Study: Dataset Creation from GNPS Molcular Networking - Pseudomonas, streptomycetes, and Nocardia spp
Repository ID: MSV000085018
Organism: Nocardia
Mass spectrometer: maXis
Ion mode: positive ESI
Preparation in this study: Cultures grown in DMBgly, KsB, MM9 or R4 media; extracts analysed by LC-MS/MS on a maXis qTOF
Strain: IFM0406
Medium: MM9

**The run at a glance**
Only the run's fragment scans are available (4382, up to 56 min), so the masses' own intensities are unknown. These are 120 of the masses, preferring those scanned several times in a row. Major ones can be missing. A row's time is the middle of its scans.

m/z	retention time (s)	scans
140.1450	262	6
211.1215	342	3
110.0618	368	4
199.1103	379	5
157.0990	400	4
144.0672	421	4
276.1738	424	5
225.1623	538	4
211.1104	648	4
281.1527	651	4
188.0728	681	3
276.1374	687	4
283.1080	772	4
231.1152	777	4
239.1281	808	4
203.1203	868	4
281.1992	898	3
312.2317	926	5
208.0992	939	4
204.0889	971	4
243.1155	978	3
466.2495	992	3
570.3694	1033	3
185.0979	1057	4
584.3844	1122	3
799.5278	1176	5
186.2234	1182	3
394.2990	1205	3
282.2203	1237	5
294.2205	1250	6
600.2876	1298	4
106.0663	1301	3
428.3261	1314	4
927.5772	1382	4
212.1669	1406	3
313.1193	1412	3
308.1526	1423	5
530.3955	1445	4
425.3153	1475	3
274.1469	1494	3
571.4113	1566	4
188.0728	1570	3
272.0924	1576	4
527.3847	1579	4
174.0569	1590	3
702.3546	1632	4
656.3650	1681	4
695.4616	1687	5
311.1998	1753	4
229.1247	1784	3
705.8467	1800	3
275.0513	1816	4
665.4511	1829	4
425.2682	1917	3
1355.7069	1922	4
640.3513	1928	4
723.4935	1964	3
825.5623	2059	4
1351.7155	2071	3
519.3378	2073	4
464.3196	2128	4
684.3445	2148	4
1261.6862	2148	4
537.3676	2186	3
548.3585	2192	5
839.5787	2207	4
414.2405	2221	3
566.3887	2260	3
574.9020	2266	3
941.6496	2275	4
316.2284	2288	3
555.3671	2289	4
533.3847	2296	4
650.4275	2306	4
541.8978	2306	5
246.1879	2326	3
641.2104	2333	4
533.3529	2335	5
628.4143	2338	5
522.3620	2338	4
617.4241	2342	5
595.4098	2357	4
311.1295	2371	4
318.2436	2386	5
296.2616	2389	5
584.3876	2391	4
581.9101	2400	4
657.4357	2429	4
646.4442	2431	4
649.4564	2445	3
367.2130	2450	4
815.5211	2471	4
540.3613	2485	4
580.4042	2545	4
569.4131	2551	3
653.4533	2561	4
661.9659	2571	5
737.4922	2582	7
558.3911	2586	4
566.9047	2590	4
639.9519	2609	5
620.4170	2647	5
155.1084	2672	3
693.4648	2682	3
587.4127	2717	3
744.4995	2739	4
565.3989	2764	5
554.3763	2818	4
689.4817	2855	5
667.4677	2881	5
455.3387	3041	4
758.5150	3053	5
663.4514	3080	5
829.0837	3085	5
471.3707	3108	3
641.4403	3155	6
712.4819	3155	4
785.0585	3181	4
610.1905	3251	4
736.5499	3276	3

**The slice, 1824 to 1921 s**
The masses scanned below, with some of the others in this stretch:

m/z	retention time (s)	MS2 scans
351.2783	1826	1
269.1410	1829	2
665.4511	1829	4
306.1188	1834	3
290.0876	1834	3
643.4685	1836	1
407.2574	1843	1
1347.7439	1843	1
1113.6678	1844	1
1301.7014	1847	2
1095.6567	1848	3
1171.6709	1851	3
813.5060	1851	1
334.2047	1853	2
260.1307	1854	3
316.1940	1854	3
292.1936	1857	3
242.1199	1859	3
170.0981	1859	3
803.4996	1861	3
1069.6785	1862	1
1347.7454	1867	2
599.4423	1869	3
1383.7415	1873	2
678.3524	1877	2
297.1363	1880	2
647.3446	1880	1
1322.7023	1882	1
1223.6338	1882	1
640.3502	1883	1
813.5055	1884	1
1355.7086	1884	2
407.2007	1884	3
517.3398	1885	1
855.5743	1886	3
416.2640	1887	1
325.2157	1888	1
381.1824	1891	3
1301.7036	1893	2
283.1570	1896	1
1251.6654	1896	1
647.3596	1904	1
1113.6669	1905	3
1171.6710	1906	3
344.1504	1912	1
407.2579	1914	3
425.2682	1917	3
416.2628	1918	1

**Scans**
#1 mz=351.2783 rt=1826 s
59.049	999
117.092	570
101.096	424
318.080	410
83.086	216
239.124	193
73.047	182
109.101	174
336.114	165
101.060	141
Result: Low-mass fragments fit 117.092 C6H13O2+, 109.101 C8H13+, 83.086 C6H11+, 59.049 C3H7O+. Tentative formulas, best first: C18H39O6+, score 0.34. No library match.

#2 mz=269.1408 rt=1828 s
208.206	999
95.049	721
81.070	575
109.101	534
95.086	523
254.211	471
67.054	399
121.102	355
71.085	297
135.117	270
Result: Ion formula probably C14H21O5+. This spectrum alone may not be enough to confirm it.
Peaks:
  135.117: C10H15+
  121.102: C9H13+
  109.101: C8H13+
  95.086: C7H11+
  95.049: C6H7O+
  81.070: C6H9+
  71.085: C5H11+
  67.054: C5H7+

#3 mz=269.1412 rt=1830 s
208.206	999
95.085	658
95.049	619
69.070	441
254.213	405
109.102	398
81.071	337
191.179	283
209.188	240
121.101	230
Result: Low-mass fragments fit 121.101 C9H13+, 109.102 C8H13+, 95.085 C7H11+, 81.071 C6H9+, 69.070 C5H9+. No confident formula. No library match.

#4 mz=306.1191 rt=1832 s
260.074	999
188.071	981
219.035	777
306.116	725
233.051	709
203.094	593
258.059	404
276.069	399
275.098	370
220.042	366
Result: Ion C16H20NO3S+, likely [M+H]+ of C16H19NO3S; structure open.
Peaks:
  306.116: C16H20NO3S+ precursor
  276.069: C14H14NO3S+ (C2H6 lost)
  275.098: C15H17NO2S+•
  260.074: C14H14NO2S+ (C2H6O lost)
  258.059: C14H12NO2S+
  233.051: C12H11NO2S+•
  220.042: C11H10NO2S+ (C5H10O lost)
  219.035: C11H9NO2S+•
  203.094: C12H13NO2+•
  188.071: C11H10NO2+

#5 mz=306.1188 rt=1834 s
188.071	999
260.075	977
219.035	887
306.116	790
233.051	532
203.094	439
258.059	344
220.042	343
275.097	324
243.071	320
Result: Ion C16H20NO3S+, likely [M+H]+ of C16H19NO3S; structure open.
Peaks:
  306.116: C16H20NO3S+ precursor
  275.097: C15H17NO2S+•
  260.075: C14H14NO2S+ (C2H6O lost)
  258.059: C14H12NO2S+
  243.071: C14H13NOS+•
  233.051: C12H11NO2S+•
  220.042: C11H10NO2S+ (C5H10O lost)
  219.035: C11H9NO2S+•
  203.094: C12H13NO2+•
  188.071: C11H10NO2+

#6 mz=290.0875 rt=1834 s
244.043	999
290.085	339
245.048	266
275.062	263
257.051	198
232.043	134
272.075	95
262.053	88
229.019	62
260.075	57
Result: Ion C15H16NO3S+, likely [M+H]+ of C15H15NO3S; structure open.
Peaks:
  290.085: C15H16NO3S+ precursor
  275.062: C14H13NO3S+•
  272.075: C15H14NO2S+ (H2O lost)
  262.053: C13H12NO3S+ (C2H4 lost)
  260.075: C14H14NO2S+ (CH2O lost)
  257.051: C14H11NO2S+•
  244.043: C13H10NO2S+ (C2H6O lost)
  232.043: C12H10NO2S+ (C3H6O lost)

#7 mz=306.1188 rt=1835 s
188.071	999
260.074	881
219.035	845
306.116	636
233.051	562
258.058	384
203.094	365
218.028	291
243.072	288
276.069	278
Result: Ion C16H20NO3S+, likely [M+H]+ of C16H19NO3S; structure open.
Peaks:
  306.116: C16H20NO3S+ precursor
  276.069: C14H14NO3S+ (C2H6 lost)
  260.074: C14H14NO2S+ (C2H6O lost)
  258.058: C14H12NO2S+
  243.072: C14H13NOS+•
  233.051: C12H11NO2S+•
  219.035: C11H9NO2S+•
  218.028: C11H8NO2S+ (C5H12O lost)
  203.094: C12H13NO2+•
  188.071: C11H10NO2+

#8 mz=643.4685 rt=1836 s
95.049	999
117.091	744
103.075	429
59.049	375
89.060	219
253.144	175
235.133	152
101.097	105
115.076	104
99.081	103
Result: Ion formula probably C32H67O12+.
Peaks:
  253.144: C14H21O4+
  235.133: C14H19O3+
  117.091: C6H13O2+
  115.076: C6H11O2+
  103.075: C5H11O2+
  101.097: C6H13O+
  99.081: C6H11O+
  95.049: C6H7O+
  89.060: C4H9O2+
  59.049: C3H7O+
Chance of each structure for C32H66O12 [M+H]+:
  CCOCC(O)COC(C)COC(C)COC(C)COC(C)COC(C)COC(C)COC(C)COC(C)COC(C)CO (0.29)
  CCCCCCOCCOCCOCCOCCOCC(O)COCCCCCCOCCOCCOCCOCCOC (0.03)
  other (0.68)

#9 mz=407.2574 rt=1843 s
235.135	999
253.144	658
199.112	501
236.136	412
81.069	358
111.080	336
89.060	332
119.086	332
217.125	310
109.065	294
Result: Ion formula probably C22H35N2O5+.
Peaks:
  253.144: C14H21O4+
  199.112: C14H15O+
  119.086: C9H11+
  111.080: C7H11O+
  109.065: C7H9O+
  81.069: C6H9+

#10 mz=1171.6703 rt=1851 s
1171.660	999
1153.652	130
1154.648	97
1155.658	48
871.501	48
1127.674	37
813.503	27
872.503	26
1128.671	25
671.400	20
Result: Neutral losses: H2O to 1153.652, CO2 to 1127.674. No confident formula. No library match.

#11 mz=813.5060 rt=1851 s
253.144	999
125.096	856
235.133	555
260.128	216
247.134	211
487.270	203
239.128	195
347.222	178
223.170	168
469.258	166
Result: Ion C43H73O14+, likely [M+H]+ of C43H72O14; structure open.
Peaks:
  347.222: C21H31O4+
  253.144: C14H21O4+
  247.134: C15H19O3+
  239.128: C13H19O4+
  235.133: C14H19O3+
  223.170: C14H23O2+
  125.096: C8H13O+

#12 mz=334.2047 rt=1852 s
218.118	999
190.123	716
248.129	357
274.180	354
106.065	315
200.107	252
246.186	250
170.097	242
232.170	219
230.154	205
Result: Ion C19H28NO4+, likely [M+H]+ of C19H27NO4; structure open.
Peaks:
  274.180: C17H24NO2+ (C2H4O2 lost)
  248.129: C14H18NO3+ (C5H10O lost)
  246.186: C16H24NO+ (C3H4O3 lost)
  232.170: C15H22NO+
  230.154: C15H20NO+
  218.118: C13H16NO2+
  200.107: C13H14NO+
  190.123: C12H16NO+
  170.097: C12H12N+
  106.065: C7H8N+

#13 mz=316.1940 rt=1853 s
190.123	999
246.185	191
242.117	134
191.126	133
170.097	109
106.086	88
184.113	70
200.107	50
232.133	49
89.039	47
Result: Ion formula probably C19H26NO3+.
Peaks:
  246.185: C16H24NO+ (C3H2O2 lost)
  242.117: C15H16NO2+ (C4H10O lost)
  232.133: C14H18NO2+ (C5H8O lost)
  200.107: C13H14NO+
  190.123: C12H16NO+
  184.113: C13H14N+
  170.097: C12H12N+
  106.086: C4H12NO2+
  89.039: C7H5+

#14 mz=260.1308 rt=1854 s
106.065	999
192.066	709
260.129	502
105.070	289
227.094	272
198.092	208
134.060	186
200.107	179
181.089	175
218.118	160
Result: Ion C15H18NO3+, likely [M+H]+ of C15H17NO3; structure open.
Peaks:
  260.129: C15H18NO3+ precursor
  227.094: C14H13NO2+•
  218.118: C13H16NO2+ (C2H2O lost)
  200.107: C13H14NO+ (C2H4O2 lost)
  198.092: C13H12NO+ (C2H6O2 lost)
  192.066: C10H10NO3+ (C5H8 lost)
  181.089: C13H11N+•
  134.060: C8H8NO+
  106.065: C7H8N+
  105.070: C8H9+

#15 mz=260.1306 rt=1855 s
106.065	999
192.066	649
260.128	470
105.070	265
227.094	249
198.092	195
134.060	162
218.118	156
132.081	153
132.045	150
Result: Ion C15H18NO3+, likely [M+H]+ of C15H17NO3; structure open.
Peaks:
  260.128: C15H18NO3+ precursor
  227.094: C14H13NO2+•
  218.118: C13H16NO2+ (C2H2O lost)
  198.092: C13H12NO+ (C2H6O2 lost)
  192.066: C10H10NO3+ (C5H8 lost)
  134.060: C8H8NO+
  132.081: C9H10N+
  132.045: C8H6NO+
  106.065: C7H8N+
  105.070: C8H9+

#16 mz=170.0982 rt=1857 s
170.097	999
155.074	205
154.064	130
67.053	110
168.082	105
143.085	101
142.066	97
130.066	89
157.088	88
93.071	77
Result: Ion formula probably C12H12N+. A better scan would help confirm this.

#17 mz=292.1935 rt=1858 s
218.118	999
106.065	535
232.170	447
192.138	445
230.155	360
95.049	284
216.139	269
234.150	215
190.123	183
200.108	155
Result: The ion is C17H26NO3+.
Peaks:
  234.150: C14H20NO2+ (C3H6O lost)
  232.170: C15H22NO+ (C2H4O2 lost)
  230.155: C15H20NO+ (C2H6O2 lost)
  218.118: C13H16NO2+ (C4H10O lost)
  216.139: C14H18NO+ (C3H8O2 lost)
  192.138: C12H18NO+
  190.123: C12H16NO+
  106.065: C7H8N+
  95.049: C6H7O+

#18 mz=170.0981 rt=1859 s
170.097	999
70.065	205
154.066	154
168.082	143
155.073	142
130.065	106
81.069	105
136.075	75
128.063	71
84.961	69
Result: Ion formula probably C12H12N+.

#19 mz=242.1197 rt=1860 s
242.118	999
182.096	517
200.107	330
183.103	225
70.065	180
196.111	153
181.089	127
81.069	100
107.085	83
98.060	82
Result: The ion is C15H16NO2+.
Peaks:
  242.118: C15H16NO2+ precursor
  200.107: C13H14NO+ (C2H2O lost)
  196.111: C14H14N+ (CH2O2 lost)
  183.103: C13H13N+•
  182.096: C13H12N+ (C2H4O2 lost)
  181.089: C13H11N+•
  107.085: C8H11+
  98.060: C5H8NO+
  70.065: C4H8N+

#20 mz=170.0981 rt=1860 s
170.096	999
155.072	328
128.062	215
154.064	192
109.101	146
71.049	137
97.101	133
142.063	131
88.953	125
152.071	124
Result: The ion is C12H12N+.

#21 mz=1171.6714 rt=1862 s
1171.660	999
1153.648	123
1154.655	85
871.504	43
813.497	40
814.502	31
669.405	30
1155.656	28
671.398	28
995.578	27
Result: Neutral losses: H2O to 1153.648. No confident formula. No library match.

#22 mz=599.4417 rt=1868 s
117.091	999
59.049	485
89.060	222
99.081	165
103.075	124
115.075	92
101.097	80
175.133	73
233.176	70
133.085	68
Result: [M+H]+ of C30H62O11; probably PPG (10), CC(O)COC(C)COC(C)COC(C)COC(C)COC(C)COC(C)COC(C)COC(C)COC(C)CO or a near isomer.
Peaks:
  233.176: C12H25O4+
  175.133: C9H19O3+
  133.085: C6H13O3+
  117.091: C6H13O2+
  115.075: C6H11O2+
  103.075: C5H11O2+
  101.097: C6H13O+
  99.081: C6H11O+
  89.060: C4H9O2+
  59.049: C3H7O+
Chance of each structure for C30H62O11 [M+H]+:
  PPG (10), CC(O)COC(C)COC(C)COC(C)COC(C)COC(C)COC(C)COC(C)COC(C)COC(C)CO (0.36)
  CC(O)COC(C)COC(C)COC(C)COC(C)COCC(C)OCC(C)OCC(C)OCC(C)OCC(C)O (0.05)
  OCCCOCCCOCCCOCCCOCCCOCCCOCCCOCCCOCCCOCCCO (in silico) (0.05)
  other (0.54)

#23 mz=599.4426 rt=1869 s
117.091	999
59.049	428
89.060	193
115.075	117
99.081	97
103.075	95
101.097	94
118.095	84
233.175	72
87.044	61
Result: Tentatively CC(O)COC(C)COC(C)COC(C)COC(C)COCC(C)OCC(C)OCC(C)OCC(C)OCC(C)O or a related isomer (C30H62O11, [M+H]+). Likely class: Organooxygen compounds.
Peaks:
  233.175: C12H25O4+
  117.091: C6H13O2+
  115.075: C6H11O2+
  103.075: C5H11O2+
  101.097: C6H13O+
  99.081: C6H11O+
  89.060: C4H9O2+
  87.044: C4H7O2+
  59.049: C3H7O+

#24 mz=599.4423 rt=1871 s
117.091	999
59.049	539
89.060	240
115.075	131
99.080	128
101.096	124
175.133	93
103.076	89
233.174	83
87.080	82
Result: Level 3: C30H62O11 | [M+H]+ | PPG (10) or isomer | CC(O)COC(C)COC(C)COC(C)COC(C)COC(C)COC(C)COC(C)COC(C)COC(C)CO. Class: Organic oxygen compounds > Organooxygen compounds.
Peaks:
  233.174: C12H25O4+
  175.133: C9H19O3+
  117.091: C6H13O2+
  115.075: C6H11O2+
  101.096: C6H13O+
  99.080: C6H11O+
  59.049: C3H7O+

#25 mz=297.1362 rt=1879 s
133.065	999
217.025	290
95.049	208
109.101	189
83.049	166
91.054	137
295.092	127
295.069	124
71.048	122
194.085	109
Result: Ion formula probably C15H21O6+.
Peaks:
  133.065: C9H9O+
  109.101: C8H13+
  95.049: C6H7O+
  91.054: C7H7+
  83.049: C5H7O+

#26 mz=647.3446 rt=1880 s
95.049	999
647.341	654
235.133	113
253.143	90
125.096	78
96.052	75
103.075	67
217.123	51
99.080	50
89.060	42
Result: Tentative formulas, best first: C33H52NaO11+, score 0.09. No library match.

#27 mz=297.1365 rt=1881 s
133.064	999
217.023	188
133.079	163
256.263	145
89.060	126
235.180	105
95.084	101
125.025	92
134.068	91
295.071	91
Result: Low-mass fragments fit 89.060 C4H9O2+. No confident formula. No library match.

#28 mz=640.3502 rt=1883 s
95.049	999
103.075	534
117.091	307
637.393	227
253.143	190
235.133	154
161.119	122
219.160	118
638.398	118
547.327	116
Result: No confident formula. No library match.

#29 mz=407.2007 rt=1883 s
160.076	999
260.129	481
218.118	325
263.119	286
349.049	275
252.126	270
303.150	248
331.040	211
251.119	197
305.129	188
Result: Ion formula probably C24H27N2O4+.
Peaks:
  305.129: C19H17N2O2+
  303.150: C20H19N2O+
  263.119: C17H15N2O+
  260.129: C15H18NO3+
  252.126: C16H16N2O+•
  251.119: C16H15N2O+
  218.118: C13H16NO2+
  160.076: C10H10NO+

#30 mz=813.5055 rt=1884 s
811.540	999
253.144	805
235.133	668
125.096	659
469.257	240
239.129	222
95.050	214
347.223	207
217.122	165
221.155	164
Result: No confident formula. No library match.

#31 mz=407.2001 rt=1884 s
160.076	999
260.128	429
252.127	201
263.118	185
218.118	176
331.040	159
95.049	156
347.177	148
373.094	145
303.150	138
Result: Ion formula probably C24H27N2O4+.
Peaks:
  347.177: C22H23N2O2+ (C2H4O2 lost)
  303.150: C20H19N2O+
  263.118: C17H15N2O+
  260.128: C15H18NO3+
  252.127: C16H16N2O+•
  218.118: C13H16NO2+
  160.076: C10H10NO+
  95.049: C6H7O+

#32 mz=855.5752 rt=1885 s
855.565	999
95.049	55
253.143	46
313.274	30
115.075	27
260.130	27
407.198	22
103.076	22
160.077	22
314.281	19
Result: Low-mass fragments fit 103.076 C5H11O2+. No confident formula. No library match.

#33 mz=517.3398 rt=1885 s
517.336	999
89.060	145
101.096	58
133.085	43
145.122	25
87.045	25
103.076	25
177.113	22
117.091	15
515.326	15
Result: Low-mass fragments fit 89.060 C4H9O2+, 87.045 C4H7O2+. Tentative formulas, best first: C27H49O9+, score 0.27. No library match.

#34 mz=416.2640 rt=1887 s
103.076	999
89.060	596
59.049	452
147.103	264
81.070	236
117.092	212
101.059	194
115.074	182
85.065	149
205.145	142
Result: Low-mass fragments fit 117.092 C6H13O2+, 89.060 C4H9O2+, 81.070 C6H9+, 59.049 C3H7O+. No confident formula. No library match.

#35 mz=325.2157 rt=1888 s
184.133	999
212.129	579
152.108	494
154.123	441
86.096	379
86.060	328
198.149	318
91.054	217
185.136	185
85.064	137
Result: Ion formula probably C17H29N2O4+.
Peaks:
  212.129: C11H18NO3+
  198.149: C11H20NO2+
  184.133: C10H18NO2+
  154.123: C9H16NO+
  152.108: C9H14NO+
  91.054: C7H7+
  86.096: C5H12N+
  86.060: C4H8NO+
  85.064: C5H9O+

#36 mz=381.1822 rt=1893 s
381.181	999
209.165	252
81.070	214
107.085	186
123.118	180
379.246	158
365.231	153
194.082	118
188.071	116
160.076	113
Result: Low-mass fragments fit 123.118 C9H15+, 107.085 C8H11+, 81.070 C6H9+. No confident formula. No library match.

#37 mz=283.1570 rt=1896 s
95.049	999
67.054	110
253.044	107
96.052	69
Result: Ion C15H23O5+, likely [M+H]+ of C15H22O5; structure open.
Peaks:
  95.049: C6H7O+
  67.054: C5H7+

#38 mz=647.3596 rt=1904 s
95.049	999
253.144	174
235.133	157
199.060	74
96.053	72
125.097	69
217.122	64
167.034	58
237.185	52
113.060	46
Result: Low-mass fragments fit 125.097 C8H13O+. Tentative formulas, best first: C32H56O11P+, score 0.23. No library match.

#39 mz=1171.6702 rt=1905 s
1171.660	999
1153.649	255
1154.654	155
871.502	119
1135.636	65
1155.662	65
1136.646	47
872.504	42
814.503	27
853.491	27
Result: Neutral losses: H2O to 1153.649, 2 H2O to 1135.636. No confident formula. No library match.

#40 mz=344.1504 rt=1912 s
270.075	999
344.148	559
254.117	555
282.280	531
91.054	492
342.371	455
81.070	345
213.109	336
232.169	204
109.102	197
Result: Low-mass fragments fit 109.102 C8H13+, 91.054 C7H7+, 81.070 C6H9+. No confident formula. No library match.

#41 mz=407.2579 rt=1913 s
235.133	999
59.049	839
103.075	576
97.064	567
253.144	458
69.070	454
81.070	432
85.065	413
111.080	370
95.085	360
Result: Tentative formulas, best first: C22H35N2O5+, score 0.77. If right, neutral C22H34N2O5, [M+H]+. Under C22H35N2O5+: fragment formulas: 253.144 C14H21O4+, 235.133 C14H19O3+, 111.080 C7H11O+, 103.075 C5H11O2+, 97.064 C6H9O+, 95.085 C7H11+, 85.065 C5H9O+, 81.070 C6H9+, 69.070 C5H9+, 59.049 C3H7O+. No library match.

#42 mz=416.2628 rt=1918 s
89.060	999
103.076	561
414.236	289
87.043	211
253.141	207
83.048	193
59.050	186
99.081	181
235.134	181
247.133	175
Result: Low-mass fragments fit 99.081 C6H11O+, 89.060 C4H9O2+, 87.043 C4H7O2+, 59.050 C3H7O+. No confident formula. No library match.

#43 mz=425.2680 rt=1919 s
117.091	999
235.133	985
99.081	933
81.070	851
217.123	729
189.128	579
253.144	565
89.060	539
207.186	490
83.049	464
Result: Low-mass fragments fit 89.060 C4H9O2+, 81.070 C6H9+. Tentative formulas, best first: C22H37N2O6+, score 0.25. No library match.

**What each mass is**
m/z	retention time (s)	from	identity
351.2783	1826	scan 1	unlabelled
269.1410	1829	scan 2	tentatively C14H21O5+
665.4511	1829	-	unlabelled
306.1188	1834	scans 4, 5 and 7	probably C16H19NO3S [M+H]+
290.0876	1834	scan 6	probably C15H15NO3S [M+H]+
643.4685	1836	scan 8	tentatively C32H67O12+
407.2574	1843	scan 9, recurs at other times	tentatively C22H35N2O5+ (perhaps background, or a peak's tail)
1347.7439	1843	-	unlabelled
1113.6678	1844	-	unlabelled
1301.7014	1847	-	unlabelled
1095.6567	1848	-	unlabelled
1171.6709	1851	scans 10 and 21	unlabelled
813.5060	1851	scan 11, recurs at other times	probably C43H72O14 [M+H]+ (perhaps background, or a peak's tail)
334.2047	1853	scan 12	probably C19H27NO4 [M+H]+
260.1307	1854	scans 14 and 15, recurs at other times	probably C15H17NO3 [M+H]+ (perhaps background, or a peak's tail)
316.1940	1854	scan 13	tentatively C19H26NO3+
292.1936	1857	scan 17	C17H26NO3+
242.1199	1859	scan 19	C15H16NO2+
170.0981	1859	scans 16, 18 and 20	tentatively C12H12N+
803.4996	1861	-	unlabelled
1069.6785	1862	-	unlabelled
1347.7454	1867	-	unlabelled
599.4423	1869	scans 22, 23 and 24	likely PPG (10) or an isomer, C30H62O11 [M+H]+, usually a lab contaminant
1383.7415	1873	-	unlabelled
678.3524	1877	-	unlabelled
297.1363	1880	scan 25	tentatively C15H21O6+
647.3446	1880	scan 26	unlabelled
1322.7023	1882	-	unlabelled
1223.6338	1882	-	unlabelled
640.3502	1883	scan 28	unlabelled
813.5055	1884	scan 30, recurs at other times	unlabelled (perhaps background, or a peak's tail)
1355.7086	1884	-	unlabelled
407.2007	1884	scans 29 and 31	tentatively C24H27N2O4+
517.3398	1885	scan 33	unlabelled
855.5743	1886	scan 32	unlabelled
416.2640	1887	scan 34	unlabelled
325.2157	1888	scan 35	tentatively C17H29N2O4+
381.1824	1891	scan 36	unlabelled
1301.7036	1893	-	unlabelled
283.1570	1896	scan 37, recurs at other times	probably C15H22O5 [M+H]+ (perhaps background, or a peak's tail)
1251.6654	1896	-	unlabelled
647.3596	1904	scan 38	unlabelled
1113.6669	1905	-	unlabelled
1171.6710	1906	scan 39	unlabelled
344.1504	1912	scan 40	unlabelled
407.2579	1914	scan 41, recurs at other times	unlabelled (perhaps background, or a peak's tail)
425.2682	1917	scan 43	unlabelled
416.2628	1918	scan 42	unlabelled